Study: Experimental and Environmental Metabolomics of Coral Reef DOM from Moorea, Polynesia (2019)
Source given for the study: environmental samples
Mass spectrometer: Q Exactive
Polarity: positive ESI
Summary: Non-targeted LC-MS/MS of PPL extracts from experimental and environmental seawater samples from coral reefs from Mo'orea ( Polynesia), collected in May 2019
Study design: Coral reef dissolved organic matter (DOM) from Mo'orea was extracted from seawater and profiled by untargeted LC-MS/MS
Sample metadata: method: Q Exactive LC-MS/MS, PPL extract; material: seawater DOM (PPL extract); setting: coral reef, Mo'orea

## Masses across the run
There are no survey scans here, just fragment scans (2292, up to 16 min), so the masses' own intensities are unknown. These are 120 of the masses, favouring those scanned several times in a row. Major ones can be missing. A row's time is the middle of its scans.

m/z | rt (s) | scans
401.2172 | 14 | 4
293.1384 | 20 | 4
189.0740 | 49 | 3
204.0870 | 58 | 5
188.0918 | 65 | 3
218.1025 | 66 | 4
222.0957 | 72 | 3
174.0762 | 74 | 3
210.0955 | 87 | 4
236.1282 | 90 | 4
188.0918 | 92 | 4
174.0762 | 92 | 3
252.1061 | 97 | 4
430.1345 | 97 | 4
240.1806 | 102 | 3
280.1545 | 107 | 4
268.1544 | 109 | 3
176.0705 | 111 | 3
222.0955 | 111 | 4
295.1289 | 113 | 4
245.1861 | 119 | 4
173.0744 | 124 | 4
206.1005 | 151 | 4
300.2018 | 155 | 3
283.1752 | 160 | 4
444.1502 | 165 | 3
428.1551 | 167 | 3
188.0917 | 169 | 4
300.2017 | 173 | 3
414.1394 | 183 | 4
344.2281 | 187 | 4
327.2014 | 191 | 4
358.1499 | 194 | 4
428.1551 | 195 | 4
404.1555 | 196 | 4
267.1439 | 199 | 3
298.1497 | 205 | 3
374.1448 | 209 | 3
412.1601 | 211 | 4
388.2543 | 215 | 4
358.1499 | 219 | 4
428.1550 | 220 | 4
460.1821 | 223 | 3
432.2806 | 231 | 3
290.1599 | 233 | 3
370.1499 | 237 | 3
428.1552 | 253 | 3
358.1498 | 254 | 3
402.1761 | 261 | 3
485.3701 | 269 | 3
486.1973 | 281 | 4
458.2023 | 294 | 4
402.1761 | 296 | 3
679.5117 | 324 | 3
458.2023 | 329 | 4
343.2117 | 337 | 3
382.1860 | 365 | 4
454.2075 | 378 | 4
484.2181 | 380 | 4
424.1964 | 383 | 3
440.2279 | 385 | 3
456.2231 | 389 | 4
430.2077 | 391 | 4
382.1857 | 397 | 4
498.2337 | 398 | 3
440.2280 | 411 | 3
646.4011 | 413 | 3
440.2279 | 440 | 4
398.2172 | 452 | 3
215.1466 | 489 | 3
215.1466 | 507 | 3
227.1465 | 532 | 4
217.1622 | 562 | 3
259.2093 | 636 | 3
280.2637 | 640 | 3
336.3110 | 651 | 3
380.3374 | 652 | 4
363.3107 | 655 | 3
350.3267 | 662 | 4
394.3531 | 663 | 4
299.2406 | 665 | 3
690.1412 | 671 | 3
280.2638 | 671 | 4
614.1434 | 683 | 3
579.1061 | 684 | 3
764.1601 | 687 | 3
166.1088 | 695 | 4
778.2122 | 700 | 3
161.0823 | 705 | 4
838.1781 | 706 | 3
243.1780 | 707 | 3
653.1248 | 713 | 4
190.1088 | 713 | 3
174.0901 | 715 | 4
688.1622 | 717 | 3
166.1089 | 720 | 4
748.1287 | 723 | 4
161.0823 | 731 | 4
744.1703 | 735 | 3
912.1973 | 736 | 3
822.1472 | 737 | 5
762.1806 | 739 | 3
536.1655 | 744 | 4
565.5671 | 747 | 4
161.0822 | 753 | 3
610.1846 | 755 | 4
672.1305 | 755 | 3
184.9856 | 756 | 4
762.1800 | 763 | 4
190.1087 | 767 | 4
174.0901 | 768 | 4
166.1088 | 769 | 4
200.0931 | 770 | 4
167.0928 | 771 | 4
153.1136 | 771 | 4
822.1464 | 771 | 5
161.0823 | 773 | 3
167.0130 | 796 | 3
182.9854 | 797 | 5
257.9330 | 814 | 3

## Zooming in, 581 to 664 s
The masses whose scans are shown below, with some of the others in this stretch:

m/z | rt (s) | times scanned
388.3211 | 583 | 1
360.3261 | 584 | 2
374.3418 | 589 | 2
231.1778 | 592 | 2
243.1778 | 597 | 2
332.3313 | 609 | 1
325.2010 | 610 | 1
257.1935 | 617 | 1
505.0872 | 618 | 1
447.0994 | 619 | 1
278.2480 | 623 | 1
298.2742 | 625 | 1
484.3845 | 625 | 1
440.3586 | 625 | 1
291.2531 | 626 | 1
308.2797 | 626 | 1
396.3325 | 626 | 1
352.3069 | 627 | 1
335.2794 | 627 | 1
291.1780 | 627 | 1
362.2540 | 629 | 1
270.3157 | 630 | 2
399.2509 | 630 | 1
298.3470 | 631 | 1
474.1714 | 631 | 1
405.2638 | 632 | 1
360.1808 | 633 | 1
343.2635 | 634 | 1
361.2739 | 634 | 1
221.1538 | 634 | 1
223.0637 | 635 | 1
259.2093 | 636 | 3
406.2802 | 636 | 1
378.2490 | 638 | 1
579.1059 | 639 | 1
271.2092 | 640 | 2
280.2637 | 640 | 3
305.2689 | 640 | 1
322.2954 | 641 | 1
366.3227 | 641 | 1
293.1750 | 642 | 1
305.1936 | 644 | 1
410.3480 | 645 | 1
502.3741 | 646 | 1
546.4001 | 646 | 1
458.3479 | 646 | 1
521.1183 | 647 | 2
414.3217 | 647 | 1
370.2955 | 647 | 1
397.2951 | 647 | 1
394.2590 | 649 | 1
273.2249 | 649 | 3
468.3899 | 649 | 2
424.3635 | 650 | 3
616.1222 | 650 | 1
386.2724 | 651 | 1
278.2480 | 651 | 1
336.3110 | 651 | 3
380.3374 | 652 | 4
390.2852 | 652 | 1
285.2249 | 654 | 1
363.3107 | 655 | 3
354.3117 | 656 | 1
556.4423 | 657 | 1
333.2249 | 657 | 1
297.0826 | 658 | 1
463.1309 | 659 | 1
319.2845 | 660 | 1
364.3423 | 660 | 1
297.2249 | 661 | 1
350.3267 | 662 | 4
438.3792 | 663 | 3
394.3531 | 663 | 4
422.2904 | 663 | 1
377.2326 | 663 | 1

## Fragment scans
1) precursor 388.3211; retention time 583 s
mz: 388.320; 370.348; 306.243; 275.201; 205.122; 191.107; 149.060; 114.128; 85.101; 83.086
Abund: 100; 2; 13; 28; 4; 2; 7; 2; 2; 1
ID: Composition C25H42NO2+; not identified further. (p = 0.99).
Peak formulas, by exact mass:
- 83.086 = C6H11+
- 85.101 = C6H13+
- 114.128 = C7H16N+
- 149.060 = C9H9O2+
- 191.107 = C12H15O2+
- 205.122 = C13H17O2+
- 275.201 = C18H27O2+
- 306.243 = C19H32NO2+
- 388.320 = C25H42NO2+ (precursor)

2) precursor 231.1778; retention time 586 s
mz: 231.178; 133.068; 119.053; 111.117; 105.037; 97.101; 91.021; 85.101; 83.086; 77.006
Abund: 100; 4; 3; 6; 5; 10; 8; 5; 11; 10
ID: Ion C13H27OS+, likely [M+H]+ of C13H26OS; structure open. (p = 0.96).
Peak formulas, by exact mass:
- 77.006 = C2H5OS+
- 83.086 = C6H11+
- 85.101 = C6H13+
- 91.021 = C3H7OS+
- 97.101 = C7H13+
- 105.037 = C4H9OS+
- 111.117 = C8H15+
- 119.053 = C5H11OS+
- 133.068 = C6H13OS+
- 231.178 = C13H27OS+ (precursor)

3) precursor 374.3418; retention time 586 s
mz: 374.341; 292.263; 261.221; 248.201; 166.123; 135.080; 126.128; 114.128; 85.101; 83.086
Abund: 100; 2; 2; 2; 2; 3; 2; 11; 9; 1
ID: Ion C25H44NO+, likely [M+H]+ of C25H43NO; structure open. (p = 0.94). Likely class: Benzene and substituted derivatives.
Peak formulas, by exact mass:
- 83.086 = C6H11+
- 85.101 = C6H13+
- 114.128 = C7H16N+
- 126.128 = C8H16N+
- 135.080 = C9H11O+
- 166.123 = C10H16NO+
- 248.201 = C16H26NO+
- 261.221 = C18H29O+
- 292.263 = C19H34NO+
- 374.341 = C25H44NO+ (precursor)

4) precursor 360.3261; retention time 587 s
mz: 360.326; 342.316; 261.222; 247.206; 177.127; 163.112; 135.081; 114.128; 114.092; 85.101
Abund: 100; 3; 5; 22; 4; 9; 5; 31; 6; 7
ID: Ion C24H42NO+, likely [M+H]+ of C24H41NO; structure open. (p = 0.73).
Peak formulas, by exact mass:
- 85.101 = C6H13+
- 114.092 = C6H12NO+
- 114.128 = C7H16N+
- 135.081 = C9H11O+
- 163.112 = C11H15O+
- 177.127 = C12H17O+
- 247.206 = C17H27O+
- 261.222 = C18H29O+
- 342.316 = C24H40N+
- 360.326 = C24H42NO+ (precursor)

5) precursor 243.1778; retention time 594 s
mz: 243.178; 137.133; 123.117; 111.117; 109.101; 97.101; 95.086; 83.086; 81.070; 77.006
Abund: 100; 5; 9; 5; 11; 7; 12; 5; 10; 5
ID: Ion C14H27OS+, likely [M+H]+ of C14H26OS; structure open. (p = 0.79).
Peak formulas, by exact mass:
- 77.006 = C2H5OS+
- 81.070 = C6H9+
- 83.086 = C6H11+
- 95.086 = C7H11+
- 97.101 = C7H13+
- 109.101 = C8H13+
- 111.117 = C8H15+
- 123.117 = C9H15+
- 137.133 = C10H17+
- 243.178 = C14H27OS+ (precursor)

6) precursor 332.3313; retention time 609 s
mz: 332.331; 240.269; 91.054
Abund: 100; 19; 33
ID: Benzyl-dimethyl-tetradecylammonium, CCCCCCCCCCCCCC[N+](C)(C)Cc1ccccc1 or a close isomer (C23H42N, [M]+). (p = 0.97).
Peak formulas, by exact mass:
- 91.054 = C7H7+
- 240.269 = C16H34N+
- 332.331 = C23H42N+ (precursor)

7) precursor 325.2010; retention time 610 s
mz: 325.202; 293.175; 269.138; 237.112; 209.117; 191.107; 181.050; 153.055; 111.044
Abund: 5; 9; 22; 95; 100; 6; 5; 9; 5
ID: Tentative composition C18H29O5+. (p = 0.84).
Peak formulas, by exact mass:
- 111.044 = C6H7O2+
- 153.055 = C8H9O3+
- 181.050 = C9H9O4+
- 191.107 = C12H15O2+
- 209.117 = C12H17O3+
- 237.112 = C13H17O4+
- 269.138 = C14H21O5+
- 293.175 = C17H25O4+
- 325.202 = C18H29O5+ (precursor)

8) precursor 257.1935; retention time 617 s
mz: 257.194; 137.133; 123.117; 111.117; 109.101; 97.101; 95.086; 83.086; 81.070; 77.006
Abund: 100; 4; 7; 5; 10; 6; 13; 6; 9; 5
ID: Ion C15H29OS+, likely [M+H]+ of C15H28OS; structure open. (p = 0.90).
Peak formulas, by exact mass:
- 77.006 = C2H5OS+
- 81.070 = C6H9+
- 83.086 = C6H11+
- 95.086 = C7H11+
- 97.101 = C7H13+
- 109.101 = C8H13+
- 111.117 = C8H15+
- 123.117 = C9H15+
- 137.133 = C10H17+
- 257.194 = C15H29OS+ (precursor)

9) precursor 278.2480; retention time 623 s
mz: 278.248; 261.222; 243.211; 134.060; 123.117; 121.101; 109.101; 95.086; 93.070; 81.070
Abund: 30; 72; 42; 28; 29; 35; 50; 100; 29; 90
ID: Composition C18H32NO+; not identified further. (p = 0.96).
Peak formulas, by exact mass:
- 81.070 = C6H9+
- 93.070 = C7H9+
- 95.086 = C7H11+
- 109.101 = C8H13+
- 121.101 = C9H13+
- 123.117 = C9H15+
- 243.211 = C18H27+
- 261.222 = C18H29O+
- 278.248 = C18H32NO+ (precursor)

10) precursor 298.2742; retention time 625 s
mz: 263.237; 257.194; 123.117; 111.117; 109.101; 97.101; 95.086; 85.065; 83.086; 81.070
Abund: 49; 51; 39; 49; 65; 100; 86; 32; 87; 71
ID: Composition C18H36NO2+; not identified further. (p = 1.00). Likely class: Fatty Acyls.
Peak formulas, by exact mass:
- 81.070 = C6H9+
- 83.086 = C6H11+
- 85.065 = C5H9O+
- 95.086 = C7H11+
- 97.101 = C7H13+
- 109.101 = C8H13+
- 111.117 = C8H15+
- 123.117 = C9H15+
- 263.237 = C18H31O+

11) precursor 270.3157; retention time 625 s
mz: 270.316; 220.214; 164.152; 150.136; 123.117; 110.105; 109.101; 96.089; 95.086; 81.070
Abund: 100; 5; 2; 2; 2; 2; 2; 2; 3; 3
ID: Composition C18H40N+; not identified further. A better scan would help confirm this.

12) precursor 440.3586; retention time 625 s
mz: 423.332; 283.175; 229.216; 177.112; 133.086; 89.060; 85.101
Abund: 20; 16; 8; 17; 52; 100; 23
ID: Ion C22H50NO7+, likely [M+NH4]+ of C22H46O7; structure open. (p = 1.00).
Peak formulas, by exact mass:
- 85.101 = C6H13+
- 89.060 = C4H9O2+
- 133.086 = C6H13O3+
- 177.112 = C8H17O4+
- 229.216 = C14H29O2+
- 283.175 = C12H27O7+
- 423.332 = C22H47O7+
Ranked candidates for C22H46O7 [M+NH4]+:
- CCCCCCCCCCOCCOCCOCCOCCOCCOCCO (0.45)
- CC(C)CCCCCCCOCCOCCOCCOCCOCCOCCO (0.06)
- not listed (0.49)

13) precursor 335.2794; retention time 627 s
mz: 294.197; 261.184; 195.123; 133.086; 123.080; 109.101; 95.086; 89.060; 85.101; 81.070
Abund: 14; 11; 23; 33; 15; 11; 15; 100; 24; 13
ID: Ion C18H39O5+, likely [M+H]+ of C18H38O5; structure open. (p = 0.94). Likely class: Organooxygen compounds.
Peak formulas, by exact mass:
- 81.070 = C6H9+
- 85.101 = C6H13+
- 95.086 = C7H11+
- 109.101 = C8H13+
- 123.080 = C8H11O+
- 195.123 = C8H19O5+

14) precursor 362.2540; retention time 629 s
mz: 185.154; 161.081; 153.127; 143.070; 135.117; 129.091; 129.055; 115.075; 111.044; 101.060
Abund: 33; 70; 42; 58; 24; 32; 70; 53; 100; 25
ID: Ion C18H36NO6+, likely [M+NH4]+ of C18H32O6; structure open. (p = 0.97). Likely class: Fatty Acyls.
Peak formulas, by exact mass:
- 101.060 = C5H9O2+
- 111.044 = C6H7O2+
- 115.075 = C6H11O2+
- 129.055 = C6H9O3+
- 129.091 = C7H13O2+
- 135.117 = C10H15+
- 143.070 = C7H11O3+
- 153.127 = C10H17O+
- 161.081 = C7H13O4+
- 185.154 = C11H21O2+

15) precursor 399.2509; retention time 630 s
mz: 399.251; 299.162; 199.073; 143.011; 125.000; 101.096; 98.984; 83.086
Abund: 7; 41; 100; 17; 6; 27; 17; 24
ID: C18H39O7P, seen as [M+H]+. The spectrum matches Tri(butoxyethyl)phosphate, CCCCOCCOP(=O)(OCCOCCCC)OCCOCCCC (MSI level 2).
Peak formulas, by exact mass:
- 83.086 = C6H11+
- 98.984 = H4O4P+
- 101.096 = C6H13O+ from *CCOCCCC
- 125.000 = C2H6O4P+
- 143.011 = C2H8O5P+
- 199.073 = C6H16O5P+
- 299.162 = C12H28O6P+ from *OP(=O)(OCCOCCCC)OCCOCCCC
- 399.251 = C18H40O7P+ (precursor)

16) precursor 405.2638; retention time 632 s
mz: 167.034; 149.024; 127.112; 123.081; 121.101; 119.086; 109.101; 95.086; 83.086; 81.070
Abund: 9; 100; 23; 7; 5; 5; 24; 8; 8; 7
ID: Ion C24H37O5+, likely [M+H]+ of C24H36O5; structure open. (p = 0.93). Likely class: Benzene and substituted derivatives.
Peak formulas, by exact mass:
- 81.070 = C6H9+
- 83.086 = C6H11+
- 95.086 = C7H11+
- 109.101 = C8H13+
- 119.086 = C9H11+
- 121.101 = C9H13+
- 123.081 = C8H11O+
- 127.112 = C8H15O+
- 149.024 = C8H5O3+
- 167.034 = C8H7O4+
Ranked candidates for C24H36O5 [M+H]+:
- 2-O-octanoyl 1-O-octyl benzene-1,2-dicarboxylate, CCCCCCCCOC(=O)c1ccccc1C(=O)OC(=O)CCCCCCC (0.07)
- CCCCC(CC)COC(=O)c1ccccc1C(=O)OCC(CC)CCC(C)=O (in silico) (0.05)
- CCCCCCCCOC(=O)c1ccccc1C(=O)OCCCCCCCC=O (in silico) (0.03)
- not listed (0.85)

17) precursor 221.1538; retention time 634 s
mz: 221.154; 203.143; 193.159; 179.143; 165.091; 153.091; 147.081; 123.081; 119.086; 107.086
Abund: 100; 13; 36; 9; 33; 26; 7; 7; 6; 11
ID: Ion C14H21O2+, likely [M+H]+ of C14H20O2; structure open. (p = 0.95).
Peak formulas, by exact mass:
- 107.086 = C8H11+
- 119.086 = C9H11+
- 123.081 = C8H11O+
- 147.081 = C10H11O+
- 153.091 = C9H13O2+
- 165.091 = C10H13O2+
- 179.143 = C12H19O+
- 193.159 = C13H21O+
- 203.143 = C14H19O+
- 221.154 = C14H21O2+ (precursor)

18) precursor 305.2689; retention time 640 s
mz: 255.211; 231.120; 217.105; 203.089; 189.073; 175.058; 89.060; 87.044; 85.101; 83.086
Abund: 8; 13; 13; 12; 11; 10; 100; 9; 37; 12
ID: Ion C17H37O4+, likely [M+H]+ of C17H36O4; structure open. (p = 0.97). Likely class: Organooxygen compounds.
Peak formulas, by exact mass:
- 83.086 = C6H11+
- 85.101 = C6H13+
- 87.044 = C4H7O2+

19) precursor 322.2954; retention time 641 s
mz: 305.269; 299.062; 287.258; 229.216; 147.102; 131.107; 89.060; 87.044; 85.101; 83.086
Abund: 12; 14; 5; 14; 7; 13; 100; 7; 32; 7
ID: Appears at about the same time as scan 18, and together they fit one molecule, C17H36O4, as [M+H]+ there and [M+NH4]+ here. So this ion is probably C17H40NO4+.
Peak formulas, by exact mass:
- 83.086 = C6H11+
- 85.101 = C6H13+
- 87.044 = C4H7O2+
- 131.107 = C7H15O2+
- 147.102 = C7H15O3+
- 229.216 = C14H29O2+
- 287.258 = C17H35O3+
- 305.269 = C17H37O4+
Ranked candidates for C17H36O4 [M+NH4]+:
- CCCCCCCCCCOCCOCCOCC(C)O (in silico) (0.16)
- not listed (0.84)

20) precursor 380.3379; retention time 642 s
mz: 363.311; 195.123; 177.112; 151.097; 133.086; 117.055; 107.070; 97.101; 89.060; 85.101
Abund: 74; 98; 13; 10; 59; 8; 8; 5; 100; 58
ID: Neutral losses: NH3 to 363.311. Fragments with one fitting formula: 151.097 C6H15O4+, 133.086 C6H13O3+, 117.055 C5H9O3+, 107.070 C4H11O3+, 89.060 C4H9O2+, 85.101 C6H13+. Commonly read as 133.086 (polyethylene glycol unit), 89.060 (polyethylene glycol unit), though other structures fit.

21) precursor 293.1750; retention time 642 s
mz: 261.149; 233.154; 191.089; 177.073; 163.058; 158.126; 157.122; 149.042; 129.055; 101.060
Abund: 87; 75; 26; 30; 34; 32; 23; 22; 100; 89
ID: Ion C17H25O4+, likely [M+H]+ of C17H24O4; structure open. (p = 0.93).
Peak formulas, by exact mass:
- 101.060 = C5H9O2+
- 129.055 = C6H9O3+
- 157.122 = C9H17O2+
- 233.154 = C15H21O2+
- 261.149 = C16H21O3+
Ranked candidates for C17H24O4 [M+H]+:
- COC(=O)CCCC(=O)c1cc(C(C)C)c(OC)cc1C (0.11)
- methyl 5-(4-ethoxy-2,3,6-trimethylphenyl)-5-oxopentanoate, CCOc1cc(C)c(C(=O)CCCC(=O)OC)c(C)c1C (0.06)
- not listed (0.83)

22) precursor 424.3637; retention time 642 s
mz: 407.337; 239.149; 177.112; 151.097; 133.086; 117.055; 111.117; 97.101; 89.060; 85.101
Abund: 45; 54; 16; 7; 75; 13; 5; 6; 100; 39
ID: Likely Laureth-5, CCCCCCCCCCCCOCCOCCOCCOCCOCCO or a close isomer (C22H46O6, [M+NH4]+). (p = 0.81). Likely class: Organooxygen compounds.
Peak formulas, by exact mass:
- 85.101 = C6H13+
- 97.101 = C7H13+
- 111.117 = C8H15+
- 117.055 = C5H9O3+
- 151.097 = C6H15O4+
- 239.149 = C10H23O6+
- 407.337 = C22H47O6+

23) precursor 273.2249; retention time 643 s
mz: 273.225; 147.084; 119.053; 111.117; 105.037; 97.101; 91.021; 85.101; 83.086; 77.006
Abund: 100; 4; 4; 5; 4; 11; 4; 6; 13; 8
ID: Ion C16H33OS+, likely [M+H]+ of C16H32OS; structure open. (p = 0.90).
Peak formulas, by exact mass:
- 77.006 = C2H5OS+
- 83.086 = C6H11+
- 85.101 = C6H13+
- 91.021 = C3H7OS+
- 97.101 = C7H13+
- 105.037 = C4H9OS+
- 111.117 = C8H15+
- 119.053 = C5H11OS+
- 147.084 = C7H15OS+
- 273.225 = C16H33OS+ (precursor)

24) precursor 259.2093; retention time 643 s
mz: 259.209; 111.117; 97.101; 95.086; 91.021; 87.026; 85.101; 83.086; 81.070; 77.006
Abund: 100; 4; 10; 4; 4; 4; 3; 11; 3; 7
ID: Ion C15H31OS+, likely [M+H]+ of C15H30OS; structure open. (p = 0.92).
Peak formulas, by exact mass:
- 77.006 = C2H5OS+
- 81.070 = C6H9+
- 83.086 = C6H11+
- 85.101 = C6H13+
- 87.026 = C4H7S+
- 91.021 = C3H7OS+
- 95.086 = C7H11+
- 97.101 = C7H13+
- 111.117 = C8H15+
- 259.209 = C15H31OS+ (precursor)

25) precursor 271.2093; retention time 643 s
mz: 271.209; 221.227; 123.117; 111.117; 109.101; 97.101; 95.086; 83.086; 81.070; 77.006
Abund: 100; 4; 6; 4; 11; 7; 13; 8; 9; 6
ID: Ion C16H31OS+, likely [M+H]+ of C16H30OS; structure open. (p = 0.88).
Peak formulas, by exact mass:
- 77.006 = C2H5OS+
- 81.070 = C6H9+
- 83.086 = C6H11+
- 95.086 = C7H11+
- 97.101 = C7H13+
- 109.101 = C8H13+
- 111.117 = C8H15+
- 123.117 = C9H15+
- 221.227 = C16H29+
- 271.209 = C16H31OS+ (precursor)

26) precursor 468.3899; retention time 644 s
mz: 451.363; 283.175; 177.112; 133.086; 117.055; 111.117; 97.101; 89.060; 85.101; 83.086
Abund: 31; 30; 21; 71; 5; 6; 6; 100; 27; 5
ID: Ion C24H54NO7+, likely [M+NH4]+ of C24H50O7; structure open. (p = 0.80).
Peak formulas, by exact mass:
- 83.086 = C6H11+
- 85.101 = C6H13+
- 97.101 = C7H13+
- 111.117 = C8H15+
- 117.055 = C5H9O3+
- 283.175 = C12H27O7+
- 451.363 = C24H51O7+
Ranked candidates for C24H50O7 [M+NH4]+:
- Hexaethylene glycol monododecyl ether, CCCCCCCCCCCCOCCOCCOCCOCCOCCOCCO (0.38)
- CCCCCCCCCCC(C)OCCOCCOCCOCCOCCOCCO (in silico) (0.05)
- not listed (0.57)

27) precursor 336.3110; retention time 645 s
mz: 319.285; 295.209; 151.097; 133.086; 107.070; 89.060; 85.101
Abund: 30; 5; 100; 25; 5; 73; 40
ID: Likely Triethylene Glycol Monododecyl Ether, CCCCCCCCCCCCOCCOCCOCCO or a close isomer (C18H38O4, [M+NH4]+). (p = 0.72). Likely class: Organooxygen compounds.
Peak formulas, by exact mass:
- 85.101 = C6H13+
- 107.070 = C4H11O3+
- 151.097 = C6H15O4+
- 319.285 = C18H39O4+

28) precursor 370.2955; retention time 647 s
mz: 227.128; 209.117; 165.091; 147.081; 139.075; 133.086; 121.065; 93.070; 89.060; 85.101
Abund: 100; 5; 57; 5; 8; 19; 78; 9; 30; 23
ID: Ion C21H40NO4+, likely [M+NH4]+ of C21H36O4; structure open. (p = 0.99). Likely class: Phenol ethers.
Peak formulas, by exact mass:
- 85.101 = C6H13+
- 93.070 = C7H9+
- 121.065 = C8H9O+
- 139.075 = C8H11O2+
- 147.081 = C10H11O+
- 165.091 = C10H13O2+
- 227.128 = C12H19O4+
Ranked candidates for C21H36O4 [M+NH4]+:
- CCCCCCC(C)(C)c1ccc(OCCOCCOCCO)cc1 (0.29)
- not listed (0.71)

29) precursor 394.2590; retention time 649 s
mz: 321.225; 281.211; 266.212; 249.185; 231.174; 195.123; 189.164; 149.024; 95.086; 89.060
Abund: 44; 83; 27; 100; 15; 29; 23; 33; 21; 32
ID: Composition C22H36NO5+; not identified further. (p = 0.96).
Peak formulas, by exact mass:
- 95.086 = C7H11+
- 149.024 = C8H5O3+
- 189.164 = C14H21+
- 195.123 = C8H19O5+
- 231.174 = C16H23O+
- 249.185 = C16H25O2+
- 266.212 = C16H28NO2+
- 281.211 = C17H29O3+

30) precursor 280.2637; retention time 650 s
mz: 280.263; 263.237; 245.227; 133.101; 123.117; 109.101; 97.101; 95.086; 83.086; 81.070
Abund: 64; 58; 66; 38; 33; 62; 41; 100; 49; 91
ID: Composition C18H34NO+; not identified further. (p = 0.99). Likely class: Fatty Acyls.
Peak formulas, by exact mass:
- 81.070 = C6H9+
- 83.086 = C6H11+
- 95.086 = C7H11+
- 97.101 = C7H13+
- 109.101 = C8H13+
- 123.117 = C9H15+
- 133.101 = C10H13+
- 245.227 = C18H29+
- 263.237 = C18H31O+
- 280.263 = C18H34NO+ (precursor)

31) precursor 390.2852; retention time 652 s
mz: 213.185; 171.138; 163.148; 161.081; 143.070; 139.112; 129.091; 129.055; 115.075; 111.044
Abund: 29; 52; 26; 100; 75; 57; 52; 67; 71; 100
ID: Ion C20H40NO6+, likely [M+NH4]+ of C20H36O6; structure open. (p = 0.95). Likely class: Fatty Acyls.
Peak formulas, by exact mass:
- 111.044 = C6H7O2+
- 115.075 = C6H11O2+
- 129.055 = C6H9O3+
- 129.091 = C7H13O2+
- 139.112 = C9H15O+
- 143.070 = C7H11O3+
- 161.081 = C7H13O4+
- 163.148 = C12H19+
- 171.138 = C10H19O2+
- 213.185 = C13H25O2+

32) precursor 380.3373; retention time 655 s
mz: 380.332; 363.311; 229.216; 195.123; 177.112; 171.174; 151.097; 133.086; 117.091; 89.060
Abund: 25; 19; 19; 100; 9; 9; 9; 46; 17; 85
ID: [M+NH4]+ of C20H42O5; a weak lead is 3,6,9,12-Tetraoxatetracosan-1-ol, CCCCCCCCCCCCOCCOCCOCCOCCO or something close to it. (p = 0.67).
Peak formulas, by exact mass:
- 117.091 = C6H13O2+
- 151.097 = C6H15O4+
- 171.174 = C11H23O+
- 195.123 = C8H19O5+
- 363.311 = C20H43O5+

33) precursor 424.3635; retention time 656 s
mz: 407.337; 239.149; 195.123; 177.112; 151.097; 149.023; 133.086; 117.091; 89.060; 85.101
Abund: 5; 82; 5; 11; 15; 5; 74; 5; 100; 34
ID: Likely Laureth-5, CCCCCCCCCCCCOCCOCCOCCOCCOCCO or a close isomer (C22H46O6, [M+NH4]+). (p = 0.80).
Peak formulas, by exact mass:
- 85.101 = C6H13+
- 117.091 = C6H13O2+
- 151.097 = C6H15O4+
- 195.123 = C8H19O5+
- 239.149 = C10H23O6+
- 407.337 = C22H47O6+

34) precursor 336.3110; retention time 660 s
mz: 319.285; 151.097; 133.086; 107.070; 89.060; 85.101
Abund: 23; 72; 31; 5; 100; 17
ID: Likely Triethylene Glycol Monododecyl Ether, CCCCCCCCCCCCOCCOCCOCCO or a close isomer (C18H38O4, [M+NH4]+). (p = 0.72). Likely class: Organooxygen compounds.
Peak formulas, by exact mass:
- 85.101 = C6H13+
- 107.070 = C4H11O3+
- 151.097 = C6H15O4+
- 319.285 = C18H39O4+

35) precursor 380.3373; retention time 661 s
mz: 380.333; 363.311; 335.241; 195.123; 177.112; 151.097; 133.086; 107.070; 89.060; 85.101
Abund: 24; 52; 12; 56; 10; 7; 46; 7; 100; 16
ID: Likely 3,6,9,12-Tetraoxatetracosan-1-ol, CCCCCCCCCCCCOCCOCCOCCOCCO or a close isomer (C20H42O5, [M+NH4]+). (p = 0.83). Likely class: Organooxygen compounds.
Peak formulas, by exact mass:
- 85.101 = C6H13+
- 107.070 = C4H11O3+
- 151.097 = C6H15O4+
- 195.123 = C8H19O5+
- 363.311 = C20H43O5+
- 380.333 = C20H46NO5+ (precursor)

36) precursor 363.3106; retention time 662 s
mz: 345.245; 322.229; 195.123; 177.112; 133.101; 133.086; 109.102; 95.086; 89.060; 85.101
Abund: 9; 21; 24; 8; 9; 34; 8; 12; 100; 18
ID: Comes out with scan 35, and together they fit one molecule, C20H42O5, as [M+NH4]+ there and [M+H]+ here. [M+H]+ of C20H42O5; a weak lead is 3,6,9,12-Tetraoxatetracosan-1-ol, CCCCCCCCCCCCOCCOCCOCCOCCO or something close to it. (p = 0.57). Likely class: Organooxygen compounds.
Peak formulas, by exact mass:
- 85.101 = C6H13+
- 95.086 = C7H11+
- 109.102 = C8H13+
- 133.101 = C10H13+
- 195.123 = C8H19O5+
Ranked candidates for C20H42O5 [M+H]+:
- 3,6,9,12-Tetraoxatetracosan-1-ol, CCCCCCCCCCCCOCCOCCOCCOCCO (0.29)
- 2-[2-[2-[2-(3-methylundecoxy)ethoxy]ethoxy]ethoxy]ethanol, CCCCCCCCC(C)CCOCCOCCOCCOCCO (0.03)
- not listed (0.68)

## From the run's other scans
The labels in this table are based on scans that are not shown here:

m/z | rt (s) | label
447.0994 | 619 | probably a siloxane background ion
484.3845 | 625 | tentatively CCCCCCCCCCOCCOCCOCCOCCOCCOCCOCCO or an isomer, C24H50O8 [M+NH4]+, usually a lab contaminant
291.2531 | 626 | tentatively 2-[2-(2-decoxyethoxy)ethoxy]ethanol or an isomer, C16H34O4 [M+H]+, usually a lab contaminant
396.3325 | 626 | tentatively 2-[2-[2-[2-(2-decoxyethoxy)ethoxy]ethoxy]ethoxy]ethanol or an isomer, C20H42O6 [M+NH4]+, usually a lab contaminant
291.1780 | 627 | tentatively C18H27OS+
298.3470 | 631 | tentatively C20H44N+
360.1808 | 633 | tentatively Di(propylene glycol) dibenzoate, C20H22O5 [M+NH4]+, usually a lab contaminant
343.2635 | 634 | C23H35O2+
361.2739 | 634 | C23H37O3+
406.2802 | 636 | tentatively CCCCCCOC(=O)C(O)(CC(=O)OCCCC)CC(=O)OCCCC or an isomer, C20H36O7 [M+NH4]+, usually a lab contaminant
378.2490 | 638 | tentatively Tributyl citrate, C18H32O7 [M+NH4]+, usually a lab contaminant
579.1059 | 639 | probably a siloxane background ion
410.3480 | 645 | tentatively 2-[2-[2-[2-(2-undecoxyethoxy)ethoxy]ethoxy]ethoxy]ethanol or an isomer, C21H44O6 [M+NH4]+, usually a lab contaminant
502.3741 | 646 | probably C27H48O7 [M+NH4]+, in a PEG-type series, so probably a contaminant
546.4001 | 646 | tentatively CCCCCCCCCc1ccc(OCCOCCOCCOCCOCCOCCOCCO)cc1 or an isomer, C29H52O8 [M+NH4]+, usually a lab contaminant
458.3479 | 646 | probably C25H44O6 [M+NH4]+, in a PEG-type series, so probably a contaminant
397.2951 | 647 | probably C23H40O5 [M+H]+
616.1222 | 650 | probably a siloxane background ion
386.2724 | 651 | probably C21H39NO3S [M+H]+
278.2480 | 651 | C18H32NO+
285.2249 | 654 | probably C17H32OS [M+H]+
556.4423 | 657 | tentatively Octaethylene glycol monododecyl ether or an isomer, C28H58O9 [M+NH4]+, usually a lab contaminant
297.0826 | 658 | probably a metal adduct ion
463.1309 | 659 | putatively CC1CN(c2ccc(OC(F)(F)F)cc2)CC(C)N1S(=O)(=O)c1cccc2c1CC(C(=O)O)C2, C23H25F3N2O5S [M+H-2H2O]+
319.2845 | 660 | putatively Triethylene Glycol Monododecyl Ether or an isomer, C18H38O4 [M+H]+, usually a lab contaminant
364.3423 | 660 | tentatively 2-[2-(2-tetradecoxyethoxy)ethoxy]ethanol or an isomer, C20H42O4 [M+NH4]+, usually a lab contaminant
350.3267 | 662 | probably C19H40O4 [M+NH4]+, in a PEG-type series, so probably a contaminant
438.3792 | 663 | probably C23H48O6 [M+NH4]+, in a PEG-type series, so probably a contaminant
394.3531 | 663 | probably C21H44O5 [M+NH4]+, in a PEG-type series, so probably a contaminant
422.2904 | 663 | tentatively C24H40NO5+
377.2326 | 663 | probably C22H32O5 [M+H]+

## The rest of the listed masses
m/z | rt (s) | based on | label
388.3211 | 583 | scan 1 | C25H42NO2+
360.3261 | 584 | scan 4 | probably C24H41NO [M+H]+
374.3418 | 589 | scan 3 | probably C25H43NO [M+H]+
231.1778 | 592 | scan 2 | probably C13H26OS [M+H]+
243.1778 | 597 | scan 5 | probably C14H26OS [M+H]+
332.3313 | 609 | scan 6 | Benzyl-dimethyl-tetradecylammonium or an isomer, C23H42N [M]+, usually a lab contaminant
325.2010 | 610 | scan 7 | tentatively C18H29O5+
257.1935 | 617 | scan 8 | probably C15H28OS [M+H]+
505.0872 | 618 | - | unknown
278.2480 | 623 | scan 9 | C18H32NO+
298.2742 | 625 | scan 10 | C18H36NO2+
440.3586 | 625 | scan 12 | probably C22H46O7 [M+NH4]+, in a PEG-type series, so probably a contaminant
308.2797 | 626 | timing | probably [M+NH4]+ of the molecule that gives 291.2531 (tentatively 2-[2-(2-decoxyethoxy)ethoxy]ethanol or an isomer), usually a lab contaminant
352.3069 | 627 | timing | probably [M+NH4]+ of the molecule that gives 335.2794 (C18H38O5)
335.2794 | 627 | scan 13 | probably C18H38O5 [M+H]+
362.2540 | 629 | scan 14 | probably C18H32O6 [M+NH4]+
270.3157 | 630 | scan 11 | probably C18H40N+
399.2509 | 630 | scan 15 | putatively Tri(butoxyethyl)phosphate, C18H39O7P [M+H]+, usually a lab contaminant
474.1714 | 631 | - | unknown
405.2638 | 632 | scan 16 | probably C24H36O5 [M+H]+
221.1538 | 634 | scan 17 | probably C14H20O2 [M+H]+
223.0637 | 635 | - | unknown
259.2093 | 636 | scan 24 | probably C15H30OS [M+H]+
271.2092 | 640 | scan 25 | probably C16H30OS [M+H]+
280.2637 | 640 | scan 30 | C18H34NO+
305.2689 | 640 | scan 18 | probably C17H36O4 [M+H]+
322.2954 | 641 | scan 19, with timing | probably [M+NH4]+ of the molecule that gives 305.2689 (C17H36O4)
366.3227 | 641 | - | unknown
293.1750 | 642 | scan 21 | probably C17H24O4 [M+H]+
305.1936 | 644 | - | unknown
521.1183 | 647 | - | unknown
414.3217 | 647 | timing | probably [M+NH4]+ of the molecule that gives 397.2951 (C23H40O5)
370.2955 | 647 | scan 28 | probably C21H36O4 [M+NH4]+, in a PEG-type series, so probably a contaminant
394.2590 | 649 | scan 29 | C22H36NO5+
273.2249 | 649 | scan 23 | probably C16H32OS [M+H]+
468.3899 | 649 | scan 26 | probably C24H50O7 [M+NH4]+
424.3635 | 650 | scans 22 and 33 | likely Laureth-5 or an isomer, C22H46O6 [M+NH4]+, usually a lab contaminant
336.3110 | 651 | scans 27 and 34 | likely Triethylene Glycol Monododecyl Ether or an isomer, C18H38O4 [M+NH4]+, usually a lab contaminant
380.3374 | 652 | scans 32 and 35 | likely 3,6,9,12-Tetraoxatetracosan-1-ol or an isomer, C20H42O5 [M+NH4]+, usually a lab contaminant
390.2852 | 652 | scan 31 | probably C20H36O6 [M+NH4]+
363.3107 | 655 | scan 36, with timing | probably [M+H]+ of the molecule that gives 380.3374 (likely 3,6,9,12-Tetraoxatetracosan-1-ol or an isomer), usually a lab contaminant
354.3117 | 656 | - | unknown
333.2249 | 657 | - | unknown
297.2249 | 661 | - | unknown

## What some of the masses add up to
- At 626 s, 2 masses probably come from one molecule, tentatively 2-[2-(2-decoxyethoxy)ethoxy]ethanol or an isomer (C16H34O4), usually a lab contaminant: 291.2531 [M+H]+ and 308.2797 [M+NH4]+.
- At 627 s, 2 masses probably come from one molecule, C18H38O5: 335.2794 [M+H]+ and 352.3069 [M+NH4]+.
- At 640 s, 2 masses probably come from one molecule, C17H36O4: 305.2689 [M+H]+ and 322.2954 [M+NH4]+.
- At 647 s, 2 masses probably come from one molecule, C23H40O5: 397.2951 [M+H]+ and 414.3217 [M+NH4]+.
- At 652 s, 2 masses probably come from one molecule, likely 3,6,9,12-Tetraoxatetracosan-1-ol or an isomer (C20H42O5), usually a lab contaminant: 380.3374 [M+NH4]+ and 363.3107 [M+H]+.